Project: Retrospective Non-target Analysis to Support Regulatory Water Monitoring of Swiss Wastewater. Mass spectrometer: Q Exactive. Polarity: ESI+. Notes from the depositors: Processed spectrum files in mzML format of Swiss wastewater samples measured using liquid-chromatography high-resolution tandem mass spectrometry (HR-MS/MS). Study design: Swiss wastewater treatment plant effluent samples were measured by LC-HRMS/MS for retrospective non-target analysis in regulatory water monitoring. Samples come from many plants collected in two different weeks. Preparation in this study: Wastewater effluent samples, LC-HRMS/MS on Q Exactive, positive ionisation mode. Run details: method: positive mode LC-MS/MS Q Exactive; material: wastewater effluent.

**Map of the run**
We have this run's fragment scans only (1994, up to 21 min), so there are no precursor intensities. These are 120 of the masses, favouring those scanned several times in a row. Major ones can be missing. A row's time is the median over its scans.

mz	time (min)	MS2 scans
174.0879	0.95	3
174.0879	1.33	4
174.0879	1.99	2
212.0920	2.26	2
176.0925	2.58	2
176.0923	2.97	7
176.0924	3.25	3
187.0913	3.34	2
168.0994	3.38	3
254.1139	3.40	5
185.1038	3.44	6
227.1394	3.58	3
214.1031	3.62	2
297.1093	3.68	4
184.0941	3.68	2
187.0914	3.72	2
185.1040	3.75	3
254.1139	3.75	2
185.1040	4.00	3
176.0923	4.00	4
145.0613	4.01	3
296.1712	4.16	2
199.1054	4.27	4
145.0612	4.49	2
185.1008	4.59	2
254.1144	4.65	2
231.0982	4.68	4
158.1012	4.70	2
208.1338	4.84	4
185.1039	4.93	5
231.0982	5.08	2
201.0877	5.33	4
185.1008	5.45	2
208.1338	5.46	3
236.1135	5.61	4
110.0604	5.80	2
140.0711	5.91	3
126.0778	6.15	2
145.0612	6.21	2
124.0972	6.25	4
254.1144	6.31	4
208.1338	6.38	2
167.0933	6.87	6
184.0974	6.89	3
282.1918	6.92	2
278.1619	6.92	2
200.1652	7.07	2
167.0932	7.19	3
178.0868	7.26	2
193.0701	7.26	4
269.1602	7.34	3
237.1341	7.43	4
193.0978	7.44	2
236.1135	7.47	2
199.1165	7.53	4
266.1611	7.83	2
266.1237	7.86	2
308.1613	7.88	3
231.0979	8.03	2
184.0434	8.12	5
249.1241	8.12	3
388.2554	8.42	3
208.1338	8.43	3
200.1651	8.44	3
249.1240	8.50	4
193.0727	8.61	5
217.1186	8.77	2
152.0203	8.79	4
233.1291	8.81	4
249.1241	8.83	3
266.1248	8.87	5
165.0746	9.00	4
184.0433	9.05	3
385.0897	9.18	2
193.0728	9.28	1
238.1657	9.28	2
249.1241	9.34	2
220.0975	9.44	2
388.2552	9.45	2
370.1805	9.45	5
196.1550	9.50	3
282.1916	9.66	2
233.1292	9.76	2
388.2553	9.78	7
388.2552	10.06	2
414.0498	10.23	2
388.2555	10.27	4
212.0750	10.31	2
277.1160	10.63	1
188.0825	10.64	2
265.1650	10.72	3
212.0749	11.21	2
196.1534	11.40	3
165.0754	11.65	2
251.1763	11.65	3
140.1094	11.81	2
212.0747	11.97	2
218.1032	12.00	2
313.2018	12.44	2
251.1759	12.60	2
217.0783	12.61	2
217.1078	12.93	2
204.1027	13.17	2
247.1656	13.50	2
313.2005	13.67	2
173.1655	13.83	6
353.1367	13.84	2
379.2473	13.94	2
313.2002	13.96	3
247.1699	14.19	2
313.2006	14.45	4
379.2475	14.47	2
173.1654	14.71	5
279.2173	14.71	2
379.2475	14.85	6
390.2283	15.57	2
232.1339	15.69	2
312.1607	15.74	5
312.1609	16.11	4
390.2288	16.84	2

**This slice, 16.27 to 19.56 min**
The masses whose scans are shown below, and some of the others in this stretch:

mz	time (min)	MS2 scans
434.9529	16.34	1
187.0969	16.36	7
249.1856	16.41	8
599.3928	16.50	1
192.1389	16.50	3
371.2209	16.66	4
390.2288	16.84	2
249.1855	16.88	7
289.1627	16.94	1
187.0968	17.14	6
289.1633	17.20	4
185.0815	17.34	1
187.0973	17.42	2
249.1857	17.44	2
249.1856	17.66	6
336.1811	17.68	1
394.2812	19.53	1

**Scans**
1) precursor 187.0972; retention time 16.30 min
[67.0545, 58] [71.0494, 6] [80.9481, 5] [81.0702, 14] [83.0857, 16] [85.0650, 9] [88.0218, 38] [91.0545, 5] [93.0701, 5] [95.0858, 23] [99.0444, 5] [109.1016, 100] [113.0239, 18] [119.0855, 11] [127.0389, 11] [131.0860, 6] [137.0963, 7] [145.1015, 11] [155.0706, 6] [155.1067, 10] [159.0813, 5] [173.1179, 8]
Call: C9H15O4+; most likely C9H14O4 as [M+H]+. No structure assigned. (p = 0.88).
Fragment ions: m/z 67.0545 C5H7+; m/z 71.0494 C4H7O+; m/z 81.0702 C6H9+; m/z 83.0857 C6H11+; m/z 85.0650 C5H9O+; m/z 91.0545 C7H7+; m/z 93.0701 C7H9+; m/z 95.0858 C7H11+; m/z 99.0444 C5H7O2+; m/z 109.1016 C8H13+; m/z 113.0239 C5H5O3+; m/z 127.0389 C6H7O3+; m/z 155.0706 C8H11O3+

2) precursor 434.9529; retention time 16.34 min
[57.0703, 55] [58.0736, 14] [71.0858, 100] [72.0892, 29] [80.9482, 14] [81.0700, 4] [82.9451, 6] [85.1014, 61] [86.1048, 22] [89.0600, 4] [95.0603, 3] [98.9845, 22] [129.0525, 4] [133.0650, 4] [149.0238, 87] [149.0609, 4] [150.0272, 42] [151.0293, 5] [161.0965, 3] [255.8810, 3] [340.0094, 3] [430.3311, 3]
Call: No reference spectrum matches. No confident formula. By mass alone: 85.1014 C6H13+, 71.0858 C5H11+, 57.0703 C4H9+.

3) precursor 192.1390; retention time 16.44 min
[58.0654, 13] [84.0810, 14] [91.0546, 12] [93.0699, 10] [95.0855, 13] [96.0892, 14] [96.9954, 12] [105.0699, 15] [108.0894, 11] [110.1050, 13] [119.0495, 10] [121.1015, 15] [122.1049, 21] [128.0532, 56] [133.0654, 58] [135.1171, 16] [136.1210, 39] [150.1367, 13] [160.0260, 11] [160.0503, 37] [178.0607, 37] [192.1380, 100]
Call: C12H18NO+; most likely C12H17NO as [M+H]+. No structure assigned.

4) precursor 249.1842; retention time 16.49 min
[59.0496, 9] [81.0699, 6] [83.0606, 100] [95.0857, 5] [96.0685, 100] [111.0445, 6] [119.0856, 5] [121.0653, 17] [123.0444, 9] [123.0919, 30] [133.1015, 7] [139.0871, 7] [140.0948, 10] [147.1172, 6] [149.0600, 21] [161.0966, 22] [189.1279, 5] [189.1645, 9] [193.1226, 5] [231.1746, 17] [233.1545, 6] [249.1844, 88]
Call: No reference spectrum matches. No confident formula. Mass differences fit H2O to 231.1746. By mass alone: 147.1172 C11H15+, 133.1015 C10H13+, 123.0444 C7H7O2+, 121.0653 C8H9O+, 119.0856 C9H11+, 111.0445 C6H7O2+, 95.0857 C7H11+, 81.0699 C6H9+, 59.0496 C3H7O+.

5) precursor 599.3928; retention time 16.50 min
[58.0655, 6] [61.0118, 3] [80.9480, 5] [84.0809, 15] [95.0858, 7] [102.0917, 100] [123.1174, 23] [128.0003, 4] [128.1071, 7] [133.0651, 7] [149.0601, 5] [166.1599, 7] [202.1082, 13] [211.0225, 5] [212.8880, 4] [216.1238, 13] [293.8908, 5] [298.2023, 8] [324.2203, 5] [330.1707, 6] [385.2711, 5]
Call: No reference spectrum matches. Ranked ion formulas (unconfirmed): C31H55N2O9+, score 0.09. By mass alone: 166.1599 C11H20N+, 128.1071 C7H14NO+, 123.1174 C9H15+, 102.0917 C5H12NO+, 95.0858 C7H11+, 84.0809 C5H10N+, 58.0655 C3H8N+. Possible markers: 84.0809 (lysine or pipecolate immonium).

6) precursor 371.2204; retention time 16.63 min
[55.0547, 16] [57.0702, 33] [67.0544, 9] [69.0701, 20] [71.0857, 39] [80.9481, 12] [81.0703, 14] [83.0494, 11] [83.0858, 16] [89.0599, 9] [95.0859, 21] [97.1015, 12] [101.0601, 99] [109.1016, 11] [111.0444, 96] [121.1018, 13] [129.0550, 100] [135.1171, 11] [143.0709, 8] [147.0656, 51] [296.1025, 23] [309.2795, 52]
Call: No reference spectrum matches. Ranked ion formulas (unconfirmed): C16H36O7P+, score 0.19. By mass alone: 147.0656 C6H11O4+, 143.0709 C7H11O3+, 135.1171 C10H15+, 129.0550 C6H9O3+, 121.1018 C9H13+, 111.0444 C6H7O2+, 109.1016 C8H13+, 101.0601 C5H9O2+, 97.1015 C7H13+, 95.0859 C7H11+, 89.0599 C4H9O2+, 83.0858 C6H11+, 83.0494 C5H7O+, 81.0703 C6H9+, 71.0857 C5H11+, 69.0701 C5H9+, 67.0544 C5H7+, 57.0702 C4H9+, 55.0547 C4H7+.

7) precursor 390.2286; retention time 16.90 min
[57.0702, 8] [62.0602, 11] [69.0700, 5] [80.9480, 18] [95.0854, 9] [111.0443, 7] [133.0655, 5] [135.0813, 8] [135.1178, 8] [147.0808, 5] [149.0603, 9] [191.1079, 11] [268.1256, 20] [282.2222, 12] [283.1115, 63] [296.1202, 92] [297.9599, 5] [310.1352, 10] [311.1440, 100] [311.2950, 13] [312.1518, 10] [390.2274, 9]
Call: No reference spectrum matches. No confident formula. By mass alone: 111.0443 C6H7O2+, 95.0854 C7H11+, 69.0700 C5H9+, 62.0602 C2H8NO+, 57.0702 C4H9+.

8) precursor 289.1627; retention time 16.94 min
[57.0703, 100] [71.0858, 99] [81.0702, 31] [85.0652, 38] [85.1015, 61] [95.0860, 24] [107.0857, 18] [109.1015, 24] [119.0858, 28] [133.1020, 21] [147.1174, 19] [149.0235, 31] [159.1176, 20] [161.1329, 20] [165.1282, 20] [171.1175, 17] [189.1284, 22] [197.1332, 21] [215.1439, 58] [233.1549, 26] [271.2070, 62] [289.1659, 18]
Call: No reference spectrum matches. No confident formula. By mass alone: 171.1175 C13H15+, 165.1282 C11H17O+, 161.1329 C12H17+, 159.1176 C12H15+, 147.1174 C11H15+, 133.1020 C10H13+, 119.0858 C9H11+, 109.1015 C8H13+, 107.0857 C8H11+, 95.0860 C7H11+, 85.1015 C6H13+, 85.0652 C5H9O+, 81.0702 C6H9+, 71.0858 C5H11+, 57.0703 C4H9+.

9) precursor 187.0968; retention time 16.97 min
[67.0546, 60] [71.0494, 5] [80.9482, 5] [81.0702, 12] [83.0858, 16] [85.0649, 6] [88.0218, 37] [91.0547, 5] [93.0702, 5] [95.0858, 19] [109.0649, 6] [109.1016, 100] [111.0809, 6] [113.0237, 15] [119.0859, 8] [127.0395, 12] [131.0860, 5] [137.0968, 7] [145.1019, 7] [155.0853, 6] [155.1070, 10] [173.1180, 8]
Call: C9H15O4+; most likely C9H14O4 as [M+H]+. No structure assigned. (p = 0.88).
Fragment ions: m/z 67.0546 C5H7+; m/z 71.0494 C4H7O+; m/z 81.0702 C6H9+; m/z 83.0858 C6H11+; m/z 85.0649 C5H9O+; m/z 91.0547 C7H7+; m/z 93.0702 C7H9+; m/z 95.0858 C7H11+; m/z 109.0649 C7H9O+; m/z 109.1016 C8H13+; m/z 111.0809 C7H11O+; m/z 113.0237 C5H5O3+; m/z 127.0395 C6H7O3+

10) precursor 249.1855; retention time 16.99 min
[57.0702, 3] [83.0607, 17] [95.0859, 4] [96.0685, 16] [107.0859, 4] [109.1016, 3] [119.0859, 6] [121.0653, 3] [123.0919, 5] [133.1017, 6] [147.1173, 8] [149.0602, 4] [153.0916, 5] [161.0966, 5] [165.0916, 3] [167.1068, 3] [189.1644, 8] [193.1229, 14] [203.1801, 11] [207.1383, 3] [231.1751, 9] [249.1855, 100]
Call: C16H25O2+; most likely C16H24O2 as [M+H]+. No structure assigned. (p = 0.94).
Fragment ions: m/z 57.0702 C4H9+; m/z 95.0859 C7H11+; m/z 107.0859 C8H11+; m/z 109.1016 C8H13+; m/z 119.0859 C9H11+; m/z 121.0653 C8H9O+; m/z 133.1017 C10H13+; m/z 147.1173 C11H15+; m/z 149.0602 C9H9O2+; m/z 153.0916 C9H13O2+; m/z 161.0966 C11H13O+; m/z 165.0916 C10H13O2+; m/z 167.1068 C10H15O2+; m/z 189.1644 C14H21+; m/z 193.1229 C12H17O2+; m/z 203.1801 C15H23+; m/z 207.1383 C13H19O2+; m/z 231.1751 C16H23O+; m/z 249.1855 precursor

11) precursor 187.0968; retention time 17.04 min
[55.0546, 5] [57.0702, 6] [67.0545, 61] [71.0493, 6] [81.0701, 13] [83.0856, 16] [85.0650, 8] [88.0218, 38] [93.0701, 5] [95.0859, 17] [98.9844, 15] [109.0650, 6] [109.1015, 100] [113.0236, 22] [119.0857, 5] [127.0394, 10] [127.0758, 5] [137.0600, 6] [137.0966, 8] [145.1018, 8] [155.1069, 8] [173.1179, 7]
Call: C9H15O4+; most likely C9H14O4 as [M+H]+. No structure assigned. (p = 0.87).
Fragment ions: m/z 55.0546 C4H7+; m/z 57.0702 C4H9+; m/z 67.0545 C5H7+; m/z 71.0493 C4H7O+; m/z 81.0701 C6H9+; m/z 83.0856 C6H11+; m/z 85.0650 C5H9O+; m/z 93.0701 C7H9+; m/z 95.0859 C7H11+; m/z 109.0650 C7H9O+; m/z 109.1015 C8H13+; m/z 113.0236 C5H5O3+; m/z 127.0394 C6H7O3+; m/z 127.0758 C7H11O2+; m/z 137.0600 C8H9O2+

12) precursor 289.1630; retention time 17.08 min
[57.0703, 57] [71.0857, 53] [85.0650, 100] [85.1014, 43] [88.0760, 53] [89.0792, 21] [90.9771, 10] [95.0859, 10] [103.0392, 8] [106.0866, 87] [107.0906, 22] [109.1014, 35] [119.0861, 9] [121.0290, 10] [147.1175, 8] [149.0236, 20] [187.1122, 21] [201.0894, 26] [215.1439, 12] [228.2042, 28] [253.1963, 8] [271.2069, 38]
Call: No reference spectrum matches. No confident formula. By mass alone: 147.1175 C11H15+, 119.0861 C9H11+, 109.1014 C8H13+, 106.0866 C4H12NO2+, 103.0392 C4H7O3+, 95.0859 C7H11+, 88.0760 C4H10NO+, 85.1014 C6H13+, 85.0650 C5H9O+, 71.0857 C5H11+, 57.0703 C4H9+.

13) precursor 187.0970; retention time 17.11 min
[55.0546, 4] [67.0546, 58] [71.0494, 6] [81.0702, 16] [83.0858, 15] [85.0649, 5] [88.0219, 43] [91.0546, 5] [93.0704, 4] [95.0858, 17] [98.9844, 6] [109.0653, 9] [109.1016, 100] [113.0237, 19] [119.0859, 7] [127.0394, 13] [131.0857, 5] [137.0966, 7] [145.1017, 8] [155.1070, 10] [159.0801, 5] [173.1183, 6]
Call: C9H15O4+; most likely C9H14O4 as [M+H]+. No structure assigned. (p = 0.88).
Fragment ions: m/z 55.0546 C4H7+; m/z 67.0546 C5H7+; m/z 71.0494 C4H7O+; m/z 81.0702 C6H9+; m/z 83.0858 C6H11+; m/z 85.0649 C5H9O+; m/z 91.0546 C7H7+; m/z 93.0704 C7H9+; m/z 95.0858 C7H11+; m/z 109.0653 C7H9O+; m/z 109.1016 C8H13+; m/z 113.0237 C5H5O3+; m/z 127.0394 C6H7O3+

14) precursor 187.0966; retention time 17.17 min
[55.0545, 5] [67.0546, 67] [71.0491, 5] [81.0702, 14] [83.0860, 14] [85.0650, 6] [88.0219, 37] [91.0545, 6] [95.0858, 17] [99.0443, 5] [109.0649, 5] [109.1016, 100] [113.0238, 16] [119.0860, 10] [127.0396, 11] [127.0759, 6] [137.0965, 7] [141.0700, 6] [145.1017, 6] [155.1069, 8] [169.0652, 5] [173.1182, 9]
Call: C9H15O4+; most likely C9H14O4 as [M+H]+. No structure assigned. (p = 0.88).
Fragment ions: m/z 55.0545 C4H7+; m/z 67.0546 C5H7+; m/z 71.0491 C4H7O+; m/z 81.0702 C6H9+; m/z 83.0860 C6H11+; m/z 85.0650 C5H9O+; m/z 91.0545 C7H7+; m/z 95.0858 C7H11+; m/z 99.0443 C5H7O2+; m/z 109.0649 C7H9O+; m/z 109.1016 C8H13+; m/z 113.0238 C5H5O3+; m/z 127.0396 C6H7O3+; m/z 127.0759 C7H11O2+

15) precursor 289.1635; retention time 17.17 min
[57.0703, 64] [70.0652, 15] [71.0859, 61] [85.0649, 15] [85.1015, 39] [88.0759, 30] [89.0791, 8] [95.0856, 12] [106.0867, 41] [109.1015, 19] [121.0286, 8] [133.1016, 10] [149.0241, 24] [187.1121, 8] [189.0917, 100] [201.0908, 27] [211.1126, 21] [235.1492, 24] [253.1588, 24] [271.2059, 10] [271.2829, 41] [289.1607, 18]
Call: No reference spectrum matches. No confident formula. By mass alone: 133.1016 C10H13+, 109.1015 C8H13+, 106.0867 C4H12NO2+, 95.0856 C7H11+, 88.0759 C4H10NO+, 85.1015 C6H13+, 85.0649 C5H9O+, 71.0859 C5H11+, 70.0652 C4H8N+, 57.0703 C4H9+.

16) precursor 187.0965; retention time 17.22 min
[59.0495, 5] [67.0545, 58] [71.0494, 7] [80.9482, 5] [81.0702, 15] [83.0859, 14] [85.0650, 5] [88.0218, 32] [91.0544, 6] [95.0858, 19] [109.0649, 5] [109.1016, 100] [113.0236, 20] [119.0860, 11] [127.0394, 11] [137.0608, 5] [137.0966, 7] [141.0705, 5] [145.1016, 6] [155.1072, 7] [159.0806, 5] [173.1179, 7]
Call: C9H15O4+; most likely C9H14O4 as [M+H]+. No structure assigned. (p = 0.88).
Fragment ions: m/z 59.0495 C3H7O+; m/z 67.0545 C5H7+; m/z 71.0494 C4H7O+; m/z 81.0702 C6H9+; m/z 83.0859 C6H11+; m/z 85.0650 C5H9O+; m/z 91.0544 C7H7+; m/z 95.0858 C7H11+; m/z 109.0649 C7H9O+; m/z 109.1016 C8H13+; m/z 113.0236 C5H5O3+; m/z 127.0394 C6H7O3+; m/z 137.0608 C8H9O2+

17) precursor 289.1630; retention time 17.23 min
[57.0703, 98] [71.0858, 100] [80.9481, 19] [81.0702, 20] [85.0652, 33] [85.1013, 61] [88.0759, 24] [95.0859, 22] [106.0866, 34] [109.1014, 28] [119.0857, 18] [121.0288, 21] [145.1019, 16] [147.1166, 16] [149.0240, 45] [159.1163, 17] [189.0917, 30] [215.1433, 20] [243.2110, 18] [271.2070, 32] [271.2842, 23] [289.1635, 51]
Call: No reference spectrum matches. No confident formula. By mass alone: 145.1019 C11H13+, 119.0857 C9H11+, 109.1014 C8H13+, 106.0866 C4H12NO2+, 95.0859 C7H11+, 88.0759 C4H10NO+, 85.1013 C6H13+, 85.0652 C5H9O+, 81.0702 C6H9+, 71.0858 C5H11+, 57.0703 C4H9+.

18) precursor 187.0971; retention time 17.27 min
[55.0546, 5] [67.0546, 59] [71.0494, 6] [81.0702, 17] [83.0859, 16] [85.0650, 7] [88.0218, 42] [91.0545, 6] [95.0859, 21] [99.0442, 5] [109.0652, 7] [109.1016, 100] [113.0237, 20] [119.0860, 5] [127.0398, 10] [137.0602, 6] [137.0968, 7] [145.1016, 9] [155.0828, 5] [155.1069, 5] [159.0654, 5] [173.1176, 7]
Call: C9H15O4+; most likely C9H14O4 as [M+H]+. No structure assigned. (p = 0.88).
Fragment ions: m/z 55.0546 C4H7+; m/z 67.0546 C5H7+; m/z 71.0494 C4H7O+; m/z 81.0702 C6H9+; m/z 83.0859 C6H11+; m/z 85.0650 C5H9O+; m/z 91.0545 C7H7+; m/z 95.0859 C7H11+; m/z 99.0442 C5H7O2+; m/z 109.0652 C7H9O+; m/z 109.1016 C8H13+; m/z 113.0237 C5H5O3+; m/z 127.0398 C6H7O3+; m/z 137.0602 C8H9O2+; m/z 159.0654 C7H11O4+

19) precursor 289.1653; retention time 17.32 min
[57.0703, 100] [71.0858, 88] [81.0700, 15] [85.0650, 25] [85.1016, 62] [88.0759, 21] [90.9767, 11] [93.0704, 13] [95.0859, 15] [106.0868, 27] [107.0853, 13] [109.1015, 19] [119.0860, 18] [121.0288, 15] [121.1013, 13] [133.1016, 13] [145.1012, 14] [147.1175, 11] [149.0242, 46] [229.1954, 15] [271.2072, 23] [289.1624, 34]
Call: Best ion formula, uncertain: C14H25O6+. This spectrum alone may not be enough to confirm it. (p = 0.76).
Fragment ions: m/z 57.0703 C4H9+; m/z 71.0858 C5H11+; m/z 81.0700 C6H9+; m/z 85.0650 C5H9O+; m/z 85.1016 C6H13+; m/z 93.0704 C7H9+; m/z 95.0859 C7H11+; m/z 107.0853 C8H11+; m/z 109.1015 C8H13+; m/z 119.0860 C9H11+; m/z 121.0288 C7H5O2+; m/z 121.1013 C9H13+; m/z 133.1016 C10H13+; m/z 145.1012 C11H13+; m/z 147.1175 C11H15+; m/z 149.0242 C8H5O3+; m/z 289.1624 precursor
Ranked candidates for C14H24O6 [M+H]+: 3,10-dihydroxy-4,9-dimethyldodec-6-enedioic acid, CC(CC=CCC(C)C(O)CC(=O)O)C(O)CC(=O)O, p=0.15; none of these, p=0.85

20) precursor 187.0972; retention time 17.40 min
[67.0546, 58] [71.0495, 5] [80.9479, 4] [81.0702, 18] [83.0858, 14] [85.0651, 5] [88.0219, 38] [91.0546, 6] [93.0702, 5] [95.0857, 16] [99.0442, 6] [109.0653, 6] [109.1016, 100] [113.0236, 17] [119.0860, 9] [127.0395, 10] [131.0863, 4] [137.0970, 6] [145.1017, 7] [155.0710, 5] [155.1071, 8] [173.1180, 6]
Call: C9H15O4+; most likely C9H14O4 as [M+H]+. No structure assigned. (p = 0.88).
Fragment ions: m/z 67.0546 C5H7+; m/z 71.0495 C4H7O+; m/z 81.0702 C6H9+; m/z 83.0858 C6H11+; m/z 85.0651 C5H9O+; m/z 91.0546 C7H7+; m/z 93.0702 C7H9+; m/z 95.0857 C7H11+; m/z 99.0442 C5H7O2+; m/z 109.0653 C7H9O+; m/z 109.1016 C8H13+; m/z 113.0236 C5H5O3+; m/z 127.0395 C6H7O3+; m/z 155.0710 C8H11O3+

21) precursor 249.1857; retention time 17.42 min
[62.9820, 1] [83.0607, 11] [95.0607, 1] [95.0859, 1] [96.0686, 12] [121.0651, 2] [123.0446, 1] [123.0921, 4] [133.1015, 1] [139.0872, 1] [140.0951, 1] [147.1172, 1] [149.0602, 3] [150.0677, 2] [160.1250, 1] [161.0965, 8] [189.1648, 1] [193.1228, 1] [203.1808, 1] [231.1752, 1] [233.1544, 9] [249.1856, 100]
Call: C16H25O2+; most likely C16H24O2 as [M+H]+. No structure assigned.

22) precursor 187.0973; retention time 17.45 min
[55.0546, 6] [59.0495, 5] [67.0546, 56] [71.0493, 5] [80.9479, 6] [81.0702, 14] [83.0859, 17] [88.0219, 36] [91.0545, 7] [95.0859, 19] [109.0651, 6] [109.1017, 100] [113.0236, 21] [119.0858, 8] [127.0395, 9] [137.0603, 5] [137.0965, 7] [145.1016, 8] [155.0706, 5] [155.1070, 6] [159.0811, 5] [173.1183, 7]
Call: C9H15O4+; most likely C9H14O4 as [M+H]+. No structure assigned. (p = 0.88).
Fragment ions: m/z 55.0546 C4H7+; m/z 59.0495 C3H7O+; m/z 67.0546 C5H7+; m/z 71.0493 C4H7O+; m/z 81.0702 C6H9+; m/z 83.0859 C6H11+; m/z 91.0545 C7H7+; m/z 95.0859 C7H11+; m/z 109.0651 C7H9O+; m/z 109.1017 C8H13+; m/z 113.0236 C5H5O3+; m/z 127.0395 C6H7O3+; m/z 137.0603 C8H9O2+; m/z 155.0706 C8H11O3+

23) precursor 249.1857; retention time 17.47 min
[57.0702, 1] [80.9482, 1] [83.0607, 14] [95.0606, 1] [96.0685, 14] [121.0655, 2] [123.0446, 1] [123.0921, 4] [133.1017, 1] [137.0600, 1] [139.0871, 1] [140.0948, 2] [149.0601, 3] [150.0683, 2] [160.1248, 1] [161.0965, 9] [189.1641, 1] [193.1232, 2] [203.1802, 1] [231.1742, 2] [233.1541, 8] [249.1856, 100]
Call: C16H25O2+; most likely C16H24O2 as [M+H]+. No structure assigned.

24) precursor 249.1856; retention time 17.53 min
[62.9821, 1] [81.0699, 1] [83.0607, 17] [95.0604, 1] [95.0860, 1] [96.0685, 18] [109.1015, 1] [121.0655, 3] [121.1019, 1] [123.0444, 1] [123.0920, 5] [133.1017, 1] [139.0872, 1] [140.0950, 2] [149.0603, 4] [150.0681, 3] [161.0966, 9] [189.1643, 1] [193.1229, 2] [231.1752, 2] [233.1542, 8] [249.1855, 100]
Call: C16H25O2+; most likely C16H24O2 as [M+H]+. No structure assigned.

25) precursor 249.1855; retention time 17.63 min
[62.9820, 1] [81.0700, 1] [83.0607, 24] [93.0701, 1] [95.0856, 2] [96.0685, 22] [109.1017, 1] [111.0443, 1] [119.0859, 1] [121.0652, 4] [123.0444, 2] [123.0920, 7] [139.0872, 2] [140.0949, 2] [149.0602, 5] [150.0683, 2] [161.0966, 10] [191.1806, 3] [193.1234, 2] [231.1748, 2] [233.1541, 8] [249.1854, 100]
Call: Ion formula C16H25O2+; adduct and structure open. This scan alone may not settle the call.

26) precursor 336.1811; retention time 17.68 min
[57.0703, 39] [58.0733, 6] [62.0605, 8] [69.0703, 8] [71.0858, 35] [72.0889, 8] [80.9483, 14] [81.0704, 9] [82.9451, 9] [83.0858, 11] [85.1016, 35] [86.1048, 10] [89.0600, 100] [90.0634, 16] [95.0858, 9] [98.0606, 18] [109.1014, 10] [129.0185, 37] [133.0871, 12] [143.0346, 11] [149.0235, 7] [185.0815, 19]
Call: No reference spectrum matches. Ranked ion formulas (unconfirmed): C18H26NO5+, score 0.51. If C18H26NO5+: fragments: 185.0815 C9H13O4+, 149.0235 C8H5O3+, 143.0346 C6H7O4+, 129.0185 C5H5O4+, 109.1014 C8H13+, 98.0606 C5H8NO+, 95.0858 C7H11+, 85.1016 C6H13+, 83.0858 C6H11+, 81.0704 C6H9+, 71.0858 C5H11+, 69.0703 C5H9+, 62.0605 C2H8NO+, 57.0703 C4H9+.

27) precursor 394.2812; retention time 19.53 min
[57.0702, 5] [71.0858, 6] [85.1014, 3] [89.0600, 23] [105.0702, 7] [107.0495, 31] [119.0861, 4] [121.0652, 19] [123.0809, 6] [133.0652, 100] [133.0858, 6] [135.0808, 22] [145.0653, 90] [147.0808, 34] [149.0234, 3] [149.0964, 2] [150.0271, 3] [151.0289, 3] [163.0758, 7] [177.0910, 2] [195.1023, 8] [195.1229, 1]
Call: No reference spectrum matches. Ranked ion formulas (unconfirmed): C19H40NO7+, score 0.80. If right, neutral C19H36O7, [M+NH4]+. If C19H40NO7+: assigned ions: 195.1023 C11H15O3+, 163.0758 C10H11O2+, 147.0808 C10H11O+, 145.0653 C10H9O+, 135.0808 C9H11O+, 133.0858 C6H13O3+, 133.0652 C9H9O+, 123.0809 C8H11O+, 121.0652 C8H9O+, 119.0861 C9H11+, 107.0495 C7H7O+, 105.0702 C8H9+, 89.0600 C4H9O2+, 71.0858 C5H11+, 57.0702 C4H9+.

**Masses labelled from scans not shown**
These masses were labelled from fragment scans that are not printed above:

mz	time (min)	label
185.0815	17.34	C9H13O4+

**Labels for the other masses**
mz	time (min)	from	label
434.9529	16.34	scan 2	unknown
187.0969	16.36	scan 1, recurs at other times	probably C9H14O4 [M+H]+ (perhaps background, or a peak's tail)
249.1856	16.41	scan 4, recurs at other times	unknown (perhaps background, or a peak's tail)
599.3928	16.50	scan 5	unknown
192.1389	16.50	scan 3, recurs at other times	probably C12H17NO [M+H]+ (perhaps background, or a peak's tail)
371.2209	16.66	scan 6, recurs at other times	unknown (perhaps background, or a peak's tail)
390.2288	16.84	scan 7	unknown
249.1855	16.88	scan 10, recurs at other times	probably C16H24O2 [M+H]+ (perhaps background, or a peak's tail)
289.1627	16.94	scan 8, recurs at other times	unknown (perhaps background, or a peak's tail)
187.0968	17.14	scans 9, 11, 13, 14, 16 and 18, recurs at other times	probably C9H14O4 [M+H]+ (perhaps background, or a peak's tail)
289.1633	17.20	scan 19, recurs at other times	tentatively C14H25O6+ (perhaps background, or a peak's tail)
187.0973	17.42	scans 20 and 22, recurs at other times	probably C9H14O4 [M+H]+ (perhaps background, or a peak's tail)
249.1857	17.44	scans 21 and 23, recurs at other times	probably C16H24O2 [M+H]+ (perhaps background, or a peak's tail)
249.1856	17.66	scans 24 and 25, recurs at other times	probably C16H24O2 [M+H]+ (perhaps background, or a peak's tail)
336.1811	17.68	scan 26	unknown
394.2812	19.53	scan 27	unknown